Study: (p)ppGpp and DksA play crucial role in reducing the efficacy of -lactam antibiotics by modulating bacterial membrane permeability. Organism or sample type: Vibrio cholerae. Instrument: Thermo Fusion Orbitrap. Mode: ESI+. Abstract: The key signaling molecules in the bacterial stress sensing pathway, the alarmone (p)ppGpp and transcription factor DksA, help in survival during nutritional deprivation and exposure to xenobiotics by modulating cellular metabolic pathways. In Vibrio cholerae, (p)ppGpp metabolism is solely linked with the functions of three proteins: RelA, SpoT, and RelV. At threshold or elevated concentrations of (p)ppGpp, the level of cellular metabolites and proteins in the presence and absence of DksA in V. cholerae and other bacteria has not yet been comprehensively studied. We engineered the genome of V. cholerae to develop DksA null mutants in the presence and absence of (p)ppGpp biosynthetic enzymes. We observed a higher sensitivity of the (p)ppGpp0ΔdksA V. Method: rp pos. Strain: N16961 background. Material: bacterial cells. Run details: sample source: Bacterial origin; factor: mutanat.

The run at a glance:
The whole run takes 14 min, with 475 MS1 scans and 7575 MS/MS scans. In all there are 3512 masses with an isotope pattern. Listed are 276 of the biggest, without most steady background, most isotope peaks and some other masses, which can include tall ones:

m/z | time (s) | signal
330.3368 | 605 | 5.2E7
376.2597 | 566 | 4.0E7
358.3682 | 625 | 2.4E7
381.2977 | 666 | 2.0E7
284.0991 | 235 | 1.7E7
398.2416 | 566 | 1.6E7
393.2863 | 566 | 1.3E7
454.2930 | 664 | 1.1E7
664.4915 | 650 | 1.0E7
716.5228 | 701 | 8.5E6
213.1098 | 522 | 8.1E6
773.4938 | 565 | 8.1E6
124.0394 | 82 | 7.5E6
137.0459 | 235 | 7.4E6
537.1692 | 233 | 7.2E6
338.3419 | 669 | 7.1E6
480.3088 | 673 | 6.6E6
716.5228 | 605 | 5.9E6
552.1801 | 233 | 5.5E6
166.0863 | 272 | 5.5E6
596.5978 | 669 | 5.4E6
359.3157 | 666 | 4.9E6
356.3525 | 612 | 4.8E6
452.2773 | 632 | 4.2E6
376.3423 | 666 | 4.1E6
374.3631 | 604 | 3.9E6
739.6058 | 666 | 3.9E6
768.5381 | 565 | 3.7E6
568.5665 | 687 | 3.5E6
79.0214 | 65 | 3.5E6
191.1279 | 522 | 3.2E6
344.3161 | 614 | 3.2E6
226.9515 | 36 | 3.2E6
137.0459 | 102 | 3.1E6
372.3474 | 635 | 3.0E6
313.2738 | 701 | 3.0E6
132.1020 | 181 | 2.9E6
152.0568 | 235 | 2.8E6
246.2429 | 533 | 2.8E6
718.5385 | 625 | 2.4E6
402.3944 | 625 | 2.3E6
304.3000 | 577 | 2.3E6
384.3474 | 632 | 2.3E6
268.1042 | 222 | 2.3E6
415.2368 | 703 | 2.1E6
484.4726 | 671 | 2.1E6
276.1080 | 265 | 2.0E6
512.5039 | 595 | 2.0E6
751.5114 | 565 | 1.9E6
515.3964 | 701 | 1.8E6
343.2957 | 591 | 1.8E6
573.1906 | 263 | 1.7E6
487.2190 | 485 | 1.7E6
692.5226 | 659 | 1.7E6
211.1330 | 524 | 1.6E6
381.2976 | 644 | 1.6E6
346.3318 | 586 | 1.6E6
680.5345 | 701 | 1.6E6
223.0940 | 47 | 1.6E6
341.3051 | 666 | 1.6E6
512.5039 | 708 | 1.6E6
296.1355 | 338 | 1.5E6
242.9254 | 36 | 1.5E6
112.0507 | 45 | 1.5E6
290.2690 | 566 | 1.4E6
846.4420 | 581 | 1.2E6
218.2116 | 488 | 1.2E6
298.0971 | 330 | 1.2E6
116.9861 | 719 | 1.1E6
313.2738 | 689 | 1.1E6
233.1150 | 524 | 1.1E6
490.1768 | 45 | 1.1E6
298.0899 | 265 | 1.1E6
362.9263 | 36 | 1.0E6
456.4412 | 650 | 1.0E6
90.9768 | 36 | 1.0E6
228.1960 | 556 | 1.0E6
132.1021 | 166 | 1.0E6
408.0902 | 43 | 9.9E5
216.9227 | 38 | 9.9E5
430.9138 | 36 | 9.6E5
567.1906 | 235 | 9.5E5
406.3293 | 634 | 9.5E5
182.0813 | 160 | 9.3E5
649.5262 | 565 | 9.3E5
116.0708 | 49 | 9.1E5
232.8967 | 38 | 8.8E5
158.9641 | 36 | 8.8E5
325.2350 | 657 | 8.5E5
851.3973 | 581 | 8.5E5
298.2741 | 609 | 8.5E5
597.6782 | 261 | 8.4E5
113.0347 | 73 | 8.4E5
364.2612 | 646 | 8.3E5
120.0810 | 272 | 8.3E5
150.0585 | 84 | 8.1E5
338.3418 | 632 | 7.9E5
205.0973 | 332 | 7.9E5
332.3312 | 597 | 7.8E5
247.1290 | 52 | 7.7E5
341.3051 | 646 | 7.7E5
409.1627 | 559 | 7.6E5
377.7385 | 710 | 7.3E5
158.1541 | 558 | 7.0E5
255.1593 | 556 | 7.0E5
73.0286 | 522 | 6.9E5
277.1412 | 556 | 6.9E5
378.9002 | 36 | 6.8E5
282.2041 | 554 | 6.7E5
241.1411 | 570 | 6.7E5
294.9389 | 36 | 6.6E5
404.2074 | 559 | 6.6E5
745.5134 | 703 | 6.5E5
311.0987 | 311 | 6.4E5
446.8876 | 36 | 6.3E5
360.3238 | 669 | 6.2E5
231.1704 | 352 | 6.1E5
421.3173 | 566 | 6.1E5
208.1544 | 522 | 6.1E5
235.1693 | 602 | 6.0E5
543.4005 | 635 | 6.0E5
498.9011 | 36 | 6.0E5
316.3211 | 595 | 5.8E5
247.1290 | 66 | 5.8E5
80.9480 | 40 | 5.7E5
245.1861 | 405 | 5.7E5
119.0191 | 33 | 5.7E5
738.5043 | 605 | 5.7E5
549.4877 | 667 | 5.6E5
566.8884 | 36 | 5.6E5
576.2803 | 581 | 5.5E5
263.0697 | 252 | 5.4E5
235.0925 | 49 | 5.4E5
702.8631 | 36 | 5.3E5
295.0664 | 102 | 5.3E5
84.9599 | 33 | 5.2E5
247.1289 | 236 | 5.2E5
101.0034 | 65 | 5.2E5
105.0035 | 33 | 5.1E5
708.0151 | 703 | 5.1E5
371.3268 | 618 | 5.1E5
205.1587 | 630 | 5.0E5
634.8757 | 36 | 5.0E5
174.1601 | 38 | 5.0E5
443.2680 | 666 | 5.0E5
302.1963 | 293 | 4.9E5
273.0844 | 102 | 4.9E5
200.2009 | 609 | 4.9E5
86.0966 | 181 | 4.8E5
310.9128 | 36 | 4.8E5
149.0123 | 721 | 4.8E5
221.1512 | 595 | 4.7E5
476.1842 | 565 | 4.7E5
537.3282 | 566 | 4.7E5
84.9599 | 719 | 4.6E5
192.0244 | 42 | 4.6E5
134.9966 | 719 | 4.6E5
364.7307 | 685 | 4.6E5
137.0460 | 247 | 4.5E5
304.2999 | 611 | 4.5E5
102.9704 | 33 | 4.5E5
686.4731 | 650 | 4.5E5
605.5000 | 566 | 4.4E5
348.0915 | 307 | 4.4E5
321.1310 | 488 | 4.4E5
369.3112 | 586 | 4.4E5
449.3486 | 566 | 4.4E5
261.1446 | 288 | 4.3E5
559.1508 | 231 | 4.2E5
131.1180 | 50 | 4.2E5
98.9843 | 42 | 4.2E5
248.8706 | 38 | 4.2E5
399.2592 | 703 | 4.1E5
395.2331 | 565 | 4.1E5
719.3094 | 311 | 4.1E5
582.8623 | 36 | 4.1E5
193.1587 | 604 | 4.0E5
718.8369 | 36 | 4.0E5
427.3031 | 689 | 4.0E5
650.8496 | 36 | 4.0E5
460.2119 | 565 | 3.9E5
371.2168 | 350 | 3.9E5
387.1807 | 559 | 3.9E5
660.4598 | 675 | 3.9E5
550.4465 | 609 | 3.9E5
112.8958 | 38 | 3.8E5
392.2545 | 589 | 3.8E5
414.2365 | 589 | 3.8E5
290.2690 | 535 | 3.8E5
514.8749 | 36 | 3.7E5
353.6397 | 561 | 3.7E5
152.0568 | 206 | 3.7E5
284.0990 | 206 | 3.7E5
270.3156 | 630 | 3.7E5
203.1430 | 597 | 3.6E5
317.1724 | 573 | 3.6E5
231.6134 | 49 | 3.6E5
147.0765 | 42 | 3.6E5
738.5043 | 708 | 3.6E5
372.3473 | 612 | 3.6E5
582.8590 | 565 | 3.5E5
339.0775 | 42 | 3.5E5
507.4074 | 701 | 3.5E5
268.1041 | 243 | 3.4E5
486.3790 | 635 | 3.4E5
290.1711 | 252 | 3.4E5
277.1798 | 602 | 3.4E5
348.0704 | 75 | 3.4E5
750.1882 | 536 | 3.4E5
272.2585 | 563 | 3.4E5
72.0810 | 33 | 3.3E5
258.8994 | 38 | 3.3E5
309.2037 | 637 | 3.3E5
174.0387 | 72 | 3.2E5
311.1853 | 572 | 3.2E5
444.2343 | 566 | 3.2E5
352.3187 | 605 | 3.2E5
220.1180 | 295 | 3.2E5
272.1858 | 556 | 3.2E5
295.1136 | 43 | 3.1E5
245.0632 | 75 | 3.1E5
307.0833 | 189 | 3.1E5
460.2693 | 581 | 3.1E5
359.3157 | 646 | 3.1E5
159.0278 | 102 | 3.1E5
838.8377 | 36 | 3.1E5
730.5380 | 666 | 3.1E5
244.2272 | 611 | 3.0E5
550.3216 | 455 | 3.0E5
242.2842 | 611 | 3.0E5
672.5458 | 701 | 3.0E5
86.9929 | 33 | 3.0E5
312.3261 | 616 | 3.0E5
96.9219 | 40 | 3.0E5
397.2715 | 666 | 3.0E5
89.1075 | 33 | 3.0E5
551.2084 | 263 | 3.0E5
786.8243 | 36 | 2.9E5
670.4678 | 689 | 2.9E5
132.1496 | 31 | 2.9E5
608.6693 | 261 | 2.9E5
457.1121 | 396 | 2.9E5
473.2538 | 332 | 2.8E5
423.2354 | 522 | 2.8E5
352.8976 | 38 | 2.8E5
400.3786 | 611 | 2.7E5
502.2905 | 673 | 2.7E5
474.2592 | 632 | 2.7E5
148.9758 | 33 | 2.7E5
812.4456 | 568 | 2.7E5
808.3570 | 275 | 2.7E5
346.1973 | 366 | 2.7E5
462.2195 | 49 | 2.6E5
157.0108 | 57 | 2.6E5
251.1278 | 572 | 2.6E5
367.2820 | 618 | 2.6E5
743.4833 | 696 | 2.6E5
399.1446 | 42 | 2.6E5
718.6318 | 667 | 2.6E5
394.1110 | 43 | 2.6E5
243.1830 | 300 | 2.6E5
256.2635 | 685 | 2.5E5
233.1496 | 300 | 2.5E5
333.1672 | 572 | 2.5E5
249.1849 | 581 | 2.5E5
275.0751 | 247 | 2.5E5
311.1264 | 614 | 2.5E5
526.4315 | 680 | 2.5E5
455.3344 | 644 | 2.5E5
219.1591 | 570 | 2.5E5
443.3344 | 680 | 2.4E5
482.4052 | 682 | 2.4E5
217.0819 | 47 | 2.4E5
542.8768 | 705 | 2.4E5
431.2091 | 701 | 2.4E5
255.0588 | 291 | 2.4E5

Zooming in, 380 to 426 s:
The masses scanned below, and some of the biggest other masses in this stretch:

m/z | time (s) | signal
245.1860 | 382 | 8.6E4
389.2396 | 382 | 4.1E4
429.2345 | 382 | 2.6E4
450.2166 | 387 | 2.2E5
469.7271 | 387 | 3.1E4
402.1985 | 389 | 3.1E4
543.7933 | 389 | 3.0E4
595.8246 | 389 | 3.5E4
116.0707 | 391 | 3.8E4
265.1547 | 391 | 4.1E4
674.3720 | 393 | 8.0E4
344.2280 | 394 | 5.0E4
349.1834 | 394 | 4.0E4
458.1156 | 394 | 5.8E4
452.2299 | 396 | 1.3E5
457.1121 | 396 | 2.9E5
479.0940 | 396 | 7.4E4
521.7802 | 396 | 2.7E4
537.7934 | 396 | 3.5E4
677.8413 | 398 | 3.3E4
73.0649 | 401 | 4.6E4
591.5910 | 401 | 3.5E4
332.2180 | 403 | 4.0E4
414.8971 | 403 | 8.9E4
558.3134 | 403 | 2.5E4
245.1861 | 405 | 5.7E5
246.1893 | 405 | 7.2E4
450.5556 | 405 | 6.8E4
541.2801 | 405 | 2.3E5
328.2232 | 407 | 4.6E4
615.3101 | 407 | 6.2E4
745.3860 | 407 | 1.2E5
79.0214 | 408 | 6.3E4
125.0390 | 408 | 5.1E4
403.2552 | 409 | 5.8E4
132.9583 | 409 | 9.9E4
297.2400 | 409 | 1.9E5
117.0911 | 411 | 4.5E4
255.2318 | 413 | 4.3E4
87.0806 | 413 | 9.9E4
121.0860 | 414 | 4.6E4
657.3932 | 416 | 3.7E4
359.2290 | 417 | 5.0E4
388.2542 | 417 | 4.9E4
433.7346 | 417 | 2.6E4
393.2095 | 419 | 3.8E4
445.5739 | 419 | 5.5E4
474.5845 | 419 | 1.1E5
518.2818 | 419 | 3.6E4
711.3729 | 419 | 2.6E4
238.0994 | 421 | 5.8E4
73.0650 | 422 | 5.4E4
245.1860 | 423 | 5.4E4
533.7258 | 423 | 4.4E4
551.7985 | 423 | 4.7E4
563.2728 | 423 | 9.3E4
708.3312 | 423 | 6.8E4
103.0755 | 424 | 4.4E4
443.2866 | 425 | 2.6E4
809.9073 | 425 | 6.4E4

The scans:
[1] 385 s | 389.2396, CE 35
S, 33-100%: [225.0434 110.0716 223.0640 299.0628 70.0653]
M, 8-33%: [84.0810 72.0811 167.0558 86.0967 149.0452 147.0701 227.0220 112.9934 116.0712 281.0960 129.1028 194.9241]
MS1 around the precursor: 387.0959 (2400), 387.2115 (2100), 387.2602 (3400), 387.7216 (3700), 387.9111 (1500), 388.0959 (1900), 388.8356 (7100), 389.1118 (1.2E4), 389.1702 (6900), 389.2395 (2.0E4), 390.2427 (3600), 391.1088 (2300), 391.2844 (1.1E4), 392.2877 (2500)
Best ion formula, uncertain: C17H33N4O6+. This spectrum alone may not be enough to confirm it. Much of the strong signal is not assigned to this ion. The spectrum may be mixed.

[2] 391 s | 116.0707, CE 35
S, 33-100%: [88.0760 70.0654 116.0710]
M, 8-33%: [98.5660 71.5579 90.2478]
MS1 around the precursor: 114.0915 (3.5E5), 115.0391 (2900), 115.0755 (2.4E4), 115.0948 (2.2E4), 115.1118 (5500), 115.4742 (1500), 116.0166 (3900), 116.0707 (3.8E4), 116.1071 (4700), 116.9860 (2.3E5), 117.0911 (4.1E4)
Mass differences fit CO to 88.0760, CH2O2 to 70.0654. C5H10NO2+; most likely C5H9NO2 as [M+H]+. No structure assigned. A better scan would help confirm this. Estimated probability 0.71.
Structure candidates, most likely first: N-Formylmorpholine, O=CN1CCOCC1 as [M+H]+ (7%); N-Lactoyl ethanolamine, CC(O)C(=O)NCCO as [M+H-H2O]+ (4%); not listed (89%)

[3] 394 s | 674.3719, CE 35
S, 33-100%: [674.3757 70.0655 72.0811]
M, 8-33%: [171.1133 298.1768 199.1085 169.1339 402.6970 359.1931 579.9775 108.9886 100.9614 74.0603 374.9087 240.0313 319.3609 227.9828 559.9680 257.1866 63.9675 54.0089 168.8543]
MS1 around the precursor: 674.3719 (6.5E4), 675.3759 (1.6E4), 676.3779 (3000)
By mass alone: 171.1133 C8H15N2O2+, 169.1339 C9H17N2O+, 74.0603 C3H8NO+, 72.0811 C4H10N+, 70.0655 C4H8N+. Often a marker: 70.0655 (proline immonium); isomers are possible. No confident formula. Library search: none.

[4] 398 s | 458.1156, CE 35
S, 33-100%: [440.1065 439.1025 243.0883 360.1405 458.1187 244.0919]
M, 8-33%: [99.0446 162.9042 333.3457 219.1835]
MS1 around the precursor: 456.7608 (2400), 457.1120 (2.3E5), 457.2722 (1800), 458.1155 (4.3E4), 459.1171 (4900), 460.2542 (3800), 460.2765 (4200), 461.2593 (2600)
Mass differences fit H2O to 440.1065, H3PO4 to 360.1405. Ion formula C17H22N4O9P+; adduct and structure open. The selected precursor is its M+1 isotope peak.

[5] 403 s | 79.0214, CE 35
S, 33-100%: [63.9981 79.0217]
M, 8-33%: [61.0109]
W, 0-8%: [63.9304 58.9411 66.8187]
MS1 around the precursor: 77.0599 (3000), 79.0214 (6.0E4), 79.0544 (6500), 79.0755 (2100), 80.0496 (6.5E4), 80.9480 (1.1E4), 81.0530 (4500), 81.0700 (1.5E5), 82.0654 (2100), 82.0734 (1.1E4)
Mass differences fit H2O to 61.0109. [M+H]+ of C2H6OS; probably Dimethyl sulfoxide, C[S+](C)[O-] or a near isomer. Estimated probability 0.81.
Structure candidates for C2H6OS [M+H]+, most likely first: Dimethyl sulfoxide, C[S+](C)[O-] (38%); 2-Mercaptoethanol, OCCS (11%); 1-sulfanylethanol, CC(O)S (4%); methylsulfanylmethanol, CSCO (3%); not listed (44%)

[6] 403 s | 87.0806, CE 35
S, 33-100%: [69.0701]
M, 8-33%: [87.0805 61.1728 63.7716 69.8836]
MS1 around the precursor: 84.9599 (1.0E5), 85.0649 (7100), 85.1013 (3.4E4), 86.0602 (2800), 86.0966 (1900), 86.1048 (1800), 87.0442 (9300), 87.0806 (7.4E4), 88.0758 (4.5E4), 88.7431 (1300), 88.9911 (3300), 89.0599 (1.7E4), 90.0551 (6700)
Mass differences fit H2O to 69.0701. Ion formula C5H11O+; adduct and structure open. A better scan would help confirm this. Estimated probability 0.98.
Structure candidates for C5H10O [M+H]+, most likely first: Cyclopentanol, OC1CCCC1 (13%); 2-methyl-3-buten-2-ol, C=CC(C)(C)O (6%); 2-Methyltetrahydrofuran, CC1CCCO1 (3%); not listed (78%)

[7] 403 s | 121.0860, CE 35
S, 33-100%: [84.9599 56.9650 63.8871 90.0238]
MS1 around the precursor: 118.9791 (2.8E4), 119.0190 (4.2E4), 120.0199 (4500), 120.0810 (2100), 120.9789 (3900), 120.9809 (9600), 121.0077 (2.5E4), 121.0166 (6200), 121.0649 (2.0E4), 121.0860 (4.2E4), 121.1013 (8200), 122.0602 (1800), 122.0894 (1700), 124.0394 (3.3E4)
Best ion formula, uncertain: C5H13O3+. Much of the strong signal is not assigned to this ion. The spectrum may be mixed.

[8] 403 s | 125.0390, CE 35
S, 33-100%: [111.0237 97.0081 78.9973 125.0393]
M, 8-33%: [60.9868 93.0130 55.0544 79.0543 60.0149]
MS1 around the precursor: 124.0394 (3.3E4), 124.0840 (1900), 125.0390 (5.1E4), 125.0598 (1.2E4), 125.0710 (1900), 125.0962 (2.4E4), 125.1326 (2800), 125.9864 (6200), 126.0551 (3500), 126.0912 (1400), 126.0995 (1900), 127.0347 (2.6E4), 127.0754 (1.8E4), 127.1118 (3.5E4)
Probably not a sample metabolite as such: aluminium adduct ion, AlC2H10O4+. Estimated probability 0.86.

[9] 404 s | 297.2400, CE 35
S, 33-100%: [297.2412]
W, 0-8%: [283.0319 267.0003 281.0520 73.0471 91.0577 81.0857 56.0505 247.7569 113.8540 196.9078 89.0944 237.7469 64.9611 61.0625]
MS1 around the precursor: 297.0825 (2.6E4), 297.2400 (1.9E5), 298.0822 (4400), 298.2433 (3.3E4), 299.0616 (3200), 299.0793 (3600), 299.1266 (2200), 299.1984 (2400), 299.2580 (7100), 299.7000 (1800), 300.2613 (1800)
Ion formula C16H34NaO3+; adduct and structure open. This ion alone may not settle the call.

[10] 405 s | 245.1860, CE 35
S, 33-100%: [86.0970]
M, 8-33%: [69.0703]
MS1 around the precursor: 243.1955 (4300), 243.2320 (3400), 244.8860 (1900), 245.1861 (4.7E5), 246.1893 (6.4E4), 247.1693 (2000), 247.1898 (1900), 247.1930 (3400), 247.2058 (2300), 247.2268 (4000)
Fragments: 86.0970 C5H12N+, 69.0703 C5H9+. C12H25N2O3+; most likely C12H24N2O3 as [M+H]+. No structure assigned. Estimated probability 1.00. Class: Carboxylic acids and derivatives.
Structure candidates for C12H24N2O3 [M+H]+, most likely first: Isoleucylisoleucine, CCC(C)C(N)C(=O)NC(C(=O)O)C(C)CC (6%); Leucylleucine, CC(C)CC(N)C(=O)NC(CC(C)C)C(=O)O (5%); H-Leu-Ile-OH, CCC(C)C(NC(=O)C(N)CC(C)C)C(=O)O (5%); H-Ile-Leu-OH, CCC(C)C(N)C(=O)NC(CC(C)C)C(=O)O (4%); not listed (80%)

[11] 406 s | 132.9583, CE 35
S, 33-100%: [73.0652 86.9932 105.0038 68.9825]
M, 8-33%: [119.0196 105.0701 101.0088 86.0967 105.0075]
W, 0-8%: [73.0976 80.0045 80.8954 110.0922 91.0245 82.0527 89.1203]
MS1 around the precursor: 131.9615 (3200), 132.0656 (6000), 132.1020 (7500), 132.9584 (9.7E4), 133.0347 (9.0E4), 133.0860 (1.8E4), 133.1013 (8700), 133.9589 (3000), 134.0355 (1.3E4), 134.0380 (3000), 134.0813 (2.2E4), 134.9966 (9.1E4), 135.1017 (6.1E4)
No confident formula. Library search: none. The spectrum may be mixed.

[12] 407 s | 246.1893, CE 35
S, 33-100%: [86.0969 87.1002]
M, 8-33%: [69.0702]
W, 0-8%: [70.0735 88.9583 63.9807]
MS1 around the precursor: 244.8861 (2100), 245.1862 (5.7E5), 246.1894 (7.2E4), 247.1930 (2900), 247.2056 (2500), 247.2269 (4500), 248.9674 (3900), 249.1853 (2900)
C12H25N2O3+; most likely C12H24N2O3 as [M+H]+. No structure assigned. The selected precursor is its M+1 isotope peak. Estimated probability 0.89.

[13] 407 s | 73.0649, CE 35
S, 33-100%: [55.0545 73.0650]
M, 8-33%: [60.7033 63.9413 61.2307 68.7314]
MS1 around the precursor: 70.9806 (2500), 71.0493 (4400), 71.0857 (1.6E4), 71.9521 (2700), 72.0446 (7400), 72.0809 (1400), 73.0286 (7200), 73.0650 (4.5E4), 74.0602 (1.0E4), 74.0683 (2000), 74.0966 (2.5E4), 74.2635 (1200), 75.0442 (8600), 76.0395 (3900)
Mass differences fit H2O to 55.0545. Ion formula C4H9O+; adduct and structure open.

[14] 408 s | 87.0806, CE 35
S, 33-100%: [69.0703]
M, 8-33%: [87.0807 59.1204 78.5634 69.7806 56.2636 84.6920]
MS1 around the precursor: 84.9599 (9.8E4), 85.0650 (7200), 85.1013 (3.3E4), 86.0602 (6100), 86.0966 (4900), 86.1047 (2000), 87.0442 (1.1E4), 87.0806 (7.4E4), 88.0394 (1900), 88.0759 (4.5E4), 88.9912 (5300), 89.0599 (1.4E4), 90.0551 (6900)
Mass differences fit H2O to 69.0703. Ion formula C5H11O+; adduct and structure open. A better scan would help confirm this. Estimated probability 0.98.
Structure candidates for C5H10O [M+H]+, most likely first: Cyclopentanol, OC1CCCC1 (13%); 2-methyl-3-buten-2-ol, C=CC(C)(C)O (7%); 2-Methyltetrahydrofuran, CC1CCCO1 (3%); not listed (77%)

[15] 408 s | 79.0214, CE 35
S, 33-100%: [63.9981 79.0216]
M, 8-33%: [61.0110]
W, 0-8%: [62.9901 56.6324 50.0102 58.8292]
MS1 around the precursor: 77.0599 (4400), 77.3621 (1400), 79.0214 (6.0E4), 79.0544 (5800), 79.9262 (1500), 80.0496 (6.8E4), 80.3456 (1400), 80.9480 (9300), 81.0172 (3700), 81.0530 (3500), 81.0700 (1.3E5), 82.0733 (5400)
Mass differences fit H2O to 61.0110. Peaks explained: 62.9901 CH3OS+, 61.0110 C2H5S+. Dimethyl sulfoxide, C[S+](C)[O-]; C2H6OS, [M+H]+. No standard was run. Estimated probability 0.91.
Structure candidates for C2H6OS [M+H]+, most likely first: Dimethyl sulfoxide, C[S+](C)[O-] (91%); not listed (9%)

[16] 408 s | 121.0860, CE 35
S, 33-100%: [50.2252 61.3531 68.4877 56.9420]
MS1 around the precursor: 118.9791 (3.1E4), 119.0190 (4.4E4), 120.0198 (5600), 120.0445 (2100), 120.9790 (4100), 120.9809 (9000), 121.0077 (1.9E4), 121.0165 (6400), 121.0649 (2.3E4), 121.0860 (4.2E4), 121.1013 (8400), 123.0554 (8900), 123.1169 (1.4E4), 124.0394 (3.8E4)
Best ion formula, uncertain: C5H13O3+. A better scan would help confirm this. Much of the strong signal is not assigned to this ion. The spectrum may be mixed.

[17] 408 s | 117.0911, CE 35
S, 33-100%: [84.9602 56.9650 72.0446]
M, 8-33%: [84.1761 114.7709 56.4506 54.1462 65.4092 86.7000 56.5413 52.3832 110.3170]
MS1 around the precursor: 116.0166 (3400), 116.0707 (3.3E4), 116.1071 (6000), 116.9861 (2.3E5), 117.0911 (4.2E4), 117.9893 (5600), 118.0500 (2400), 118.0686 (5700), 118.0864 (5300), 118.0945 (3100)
C6H13O2+; most likely C6H12O2 as [M+H]+. No structure assigned. Much of the strong signal is not assigned to this ion. The spectrum may be mixed.

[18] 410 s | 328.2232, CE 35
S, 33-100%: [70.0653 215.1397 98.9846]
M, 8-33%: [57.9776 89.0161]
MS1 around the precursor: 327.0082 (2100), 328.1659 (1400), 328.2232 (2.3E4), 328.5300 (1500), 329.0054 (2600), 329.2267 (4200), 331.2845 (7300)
Fragments: 215.1397 C10H19N2O3+, 70.0653 C4H8N+. Best ion formula, uncertain: C16H30N3O4+. Estimated probability 0.88.
Structure candidates for C16H29N3O4 [M+H]+, most likely first: Ile-Pro-Val, CCC(C)C(N)C(=O)N1CCCC1C(=O)NC(C(=O)O)C(C)C (7%); COC(=O)C(C)(C)NC(=O)C1CCCN1C(=O)C(N)CC(C)C (in silico) (6%); Leu-Pro-Val, CC(C)CC(N)C(=O)N1CCCC1C(=O)NC(C(=O)O)C(C)C (5%); not listed (82%)

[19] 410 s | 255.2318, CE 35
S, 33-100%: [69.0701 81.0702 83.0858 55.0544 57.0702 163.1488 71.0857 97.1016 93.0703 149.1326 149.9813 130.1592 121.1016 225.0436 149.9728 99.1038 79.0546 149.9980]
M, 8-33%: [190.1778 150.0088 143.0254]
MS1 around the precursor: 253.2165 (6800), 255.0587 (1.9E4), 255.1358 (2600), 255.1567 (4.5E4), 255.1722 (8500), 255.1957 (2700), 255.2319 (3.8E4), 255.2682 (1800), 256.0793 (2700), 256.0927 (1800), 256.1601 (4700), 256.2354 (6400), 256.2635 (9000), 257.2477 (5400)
Fragment formulas: 81.0702 C6H9+, 69.0701 C5H9+. C16H31O2+; most likely C16H30O2 as [M+H]+. No structure assigned. Estimated probability 0.82. The spectrum may be mixed.

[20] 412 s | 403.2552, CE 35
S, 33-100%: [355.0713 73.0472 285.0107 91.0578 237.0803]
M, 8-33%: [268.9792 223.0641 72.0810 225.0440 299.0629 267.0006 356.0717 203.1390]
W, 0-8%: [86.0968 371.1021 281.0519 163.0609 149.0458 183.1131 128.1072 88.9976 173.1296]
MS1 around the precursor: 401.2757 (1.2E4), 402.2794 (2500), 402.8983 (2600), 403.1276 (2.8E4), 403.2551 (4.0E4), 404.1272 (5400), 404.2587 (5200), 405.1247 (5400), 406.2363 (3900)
Likely siloxane background ion. Estimated probability 0.95.

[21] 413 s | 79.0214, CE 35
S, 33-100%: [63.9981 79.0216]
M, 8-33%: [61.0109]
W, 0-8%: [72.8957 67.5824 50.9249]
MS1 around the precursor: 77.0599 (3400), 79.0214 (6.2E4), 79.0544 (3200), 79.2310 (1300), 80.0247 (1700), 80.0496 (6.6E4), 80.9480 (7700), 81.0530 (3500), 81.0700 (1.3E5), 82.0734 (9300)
Mass differences fit H2O to 61.0109. Tentatively Dimethyl sulfoxide, C[S+](C)[O-] (C2H6OS, [M+H]+). Estimated probability 0.57. Class: Sulfoxides.
Structure candidates for C2H6OS [M+H]+, most likely first: Dimethyl sulfoxide, C[S+](C)[O-] (57%); 2-Mercaptoethanol, OCCS (11%); CC[SH]=O (3%); not listed (29%)

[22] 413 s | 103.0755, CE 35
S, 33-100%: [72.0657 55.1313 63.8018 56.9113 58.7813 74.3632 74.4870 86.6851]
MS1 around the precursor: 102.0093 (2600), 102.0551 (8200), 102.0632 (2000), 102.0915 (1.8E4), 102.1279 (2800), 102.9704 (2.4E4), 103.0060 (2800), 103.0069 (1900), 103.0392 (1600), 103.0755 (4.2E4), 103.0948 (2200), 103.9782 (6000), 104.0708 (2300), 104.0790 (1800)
Best ion formula, uncertain: C5H11O2+. A better scan would help confirm this. Much of the strong signal is not assigned to this ion.

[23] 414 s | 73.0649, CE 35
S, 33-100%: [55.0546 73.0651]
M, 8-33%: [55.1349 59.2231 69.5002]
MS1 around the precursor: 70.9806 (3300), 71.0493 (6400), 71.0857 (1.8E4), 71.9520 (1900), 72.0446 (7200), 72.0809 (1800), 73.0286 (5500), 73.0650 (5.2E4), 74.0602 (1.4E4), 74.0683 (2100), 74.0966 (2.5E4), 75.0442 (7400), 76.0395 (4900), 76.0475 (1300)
Mass differences fit H2O to 55.0546. Ion formula C4H9O+; adduct and structure open. A better scan would help confirm this. Estimated probability 0.98.
Structure candidates for C4H8O [M+H]+, most likely first: 2-methylpropanal, CC(C)C=O (13%); Butanone, CCC(C)=O (7%); Butanal, CCCC=O (3%); not listed (77%)

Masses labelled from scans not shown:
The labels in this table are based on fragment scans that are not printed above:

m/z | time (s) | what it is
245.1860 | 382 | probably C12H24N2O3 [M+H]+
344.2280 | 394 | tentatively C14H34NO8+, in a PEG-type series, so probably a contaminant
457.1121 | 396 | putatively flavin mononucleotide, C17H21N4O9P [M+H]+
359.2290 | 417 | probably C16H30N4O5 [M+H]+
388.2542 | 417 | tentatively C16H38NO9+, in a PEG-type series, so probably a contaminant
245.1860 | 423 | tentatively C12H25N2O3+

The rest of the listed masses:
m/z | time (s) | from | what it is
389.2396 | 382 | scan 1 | tentatively C17H33N4O6+ (the spectrum may be mixed)
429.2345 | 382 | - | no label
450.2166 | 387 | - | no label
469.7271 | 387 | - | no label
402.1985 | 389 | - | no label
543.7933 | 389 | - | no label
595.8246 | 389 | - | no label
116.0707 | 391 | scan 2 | probably C5H9NO2 [M+H]+
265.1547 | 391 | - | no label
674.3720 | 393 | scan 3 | no label
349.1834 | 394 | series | likely an ethoxylated polymer, one of a series with steps of C2H4O
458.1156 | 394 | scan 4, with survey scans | probably an isotope peak of 457.1121
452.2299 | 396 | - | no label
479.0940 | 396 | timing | probably [M+Na]+ of the molecule that gives 457.1121 (putatively flavin mononucleotide)
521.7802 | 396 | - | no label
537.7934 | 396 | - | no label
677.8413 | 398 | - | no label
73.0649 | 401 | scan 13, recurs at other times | probably C4H9O+ (perhaps background, or a peak's tail)
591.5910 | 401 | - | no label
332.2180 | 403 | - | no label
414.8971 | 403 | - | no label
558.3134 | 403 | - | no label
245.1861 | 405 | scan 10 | probably C12H24N2O3 [M+H]+
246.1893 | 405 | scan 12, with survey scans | probably an isotope peak of 245.1861
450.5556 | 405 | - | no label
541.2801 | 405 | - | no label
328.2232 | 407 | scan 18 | tentatively C16H30N3O4+
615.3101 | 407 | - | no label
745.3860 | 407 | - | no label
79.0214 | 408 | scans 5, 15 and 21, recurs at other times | likely Dimethyl sulfoxide or an isomer, C2H6OS [M+H]+, usually a lab contaminant (perhaps background, or a peak's tail)
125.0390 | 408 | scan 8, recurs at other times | probably an aluminium adduct ion (perhaps background, or a peak's tail)
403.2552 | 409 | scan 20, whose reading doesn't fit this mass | no label
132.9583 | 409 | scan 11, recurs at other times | no label (perhaps background, or a peak's tail)
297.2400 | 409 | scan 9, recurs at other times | probably C16H34NaO3+ (perhaps background, or a peak's tail)
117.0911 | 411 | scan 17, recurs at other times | probably C6H12O2 [M+H]+ (the spectrum may be mixed) (perhaps background, or a peak's tail)
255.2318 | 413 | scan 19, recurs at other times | probably C16H30O2 [M+H]+ (the spectrum may be mixed) (perhaps background, or a peak's tail)
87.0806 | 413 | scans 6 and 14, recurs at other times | probably C5H11O+ (perhaps background, or a peak's tail)
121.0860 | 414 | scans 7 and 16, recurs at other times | tentatively C5H13O3+ (the spectrum may be mixed) (perhaps background, or a peak's tail)
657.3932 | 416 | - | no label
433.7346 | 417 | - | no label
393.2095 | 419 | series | likely an ethoxylated polymer, one of a series with steps of C2H4O
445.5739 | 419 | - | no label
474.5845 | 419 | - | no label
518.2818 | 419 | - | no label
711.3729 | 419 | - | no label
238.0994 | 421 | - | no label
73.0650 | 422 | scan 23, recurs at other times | probably C4H9O+ (perhaps background, or a peak's tail)
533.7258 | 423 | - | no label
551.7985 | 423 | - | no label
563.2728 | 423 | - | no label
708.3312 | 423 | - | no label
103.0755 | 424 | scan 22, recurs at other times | tentatively C5H11O2+ (the spectrum may be mixed) (perhaps background, or a peak's tail)
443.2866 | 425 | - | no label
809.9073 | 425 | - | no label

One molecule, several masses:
- At 396 s, 2 masses probably come from one molecule, putatively flavin mononucleotide (C17H21N4O9P): 457.1121 [M+H]+ and 479.0940 [M+Na]+.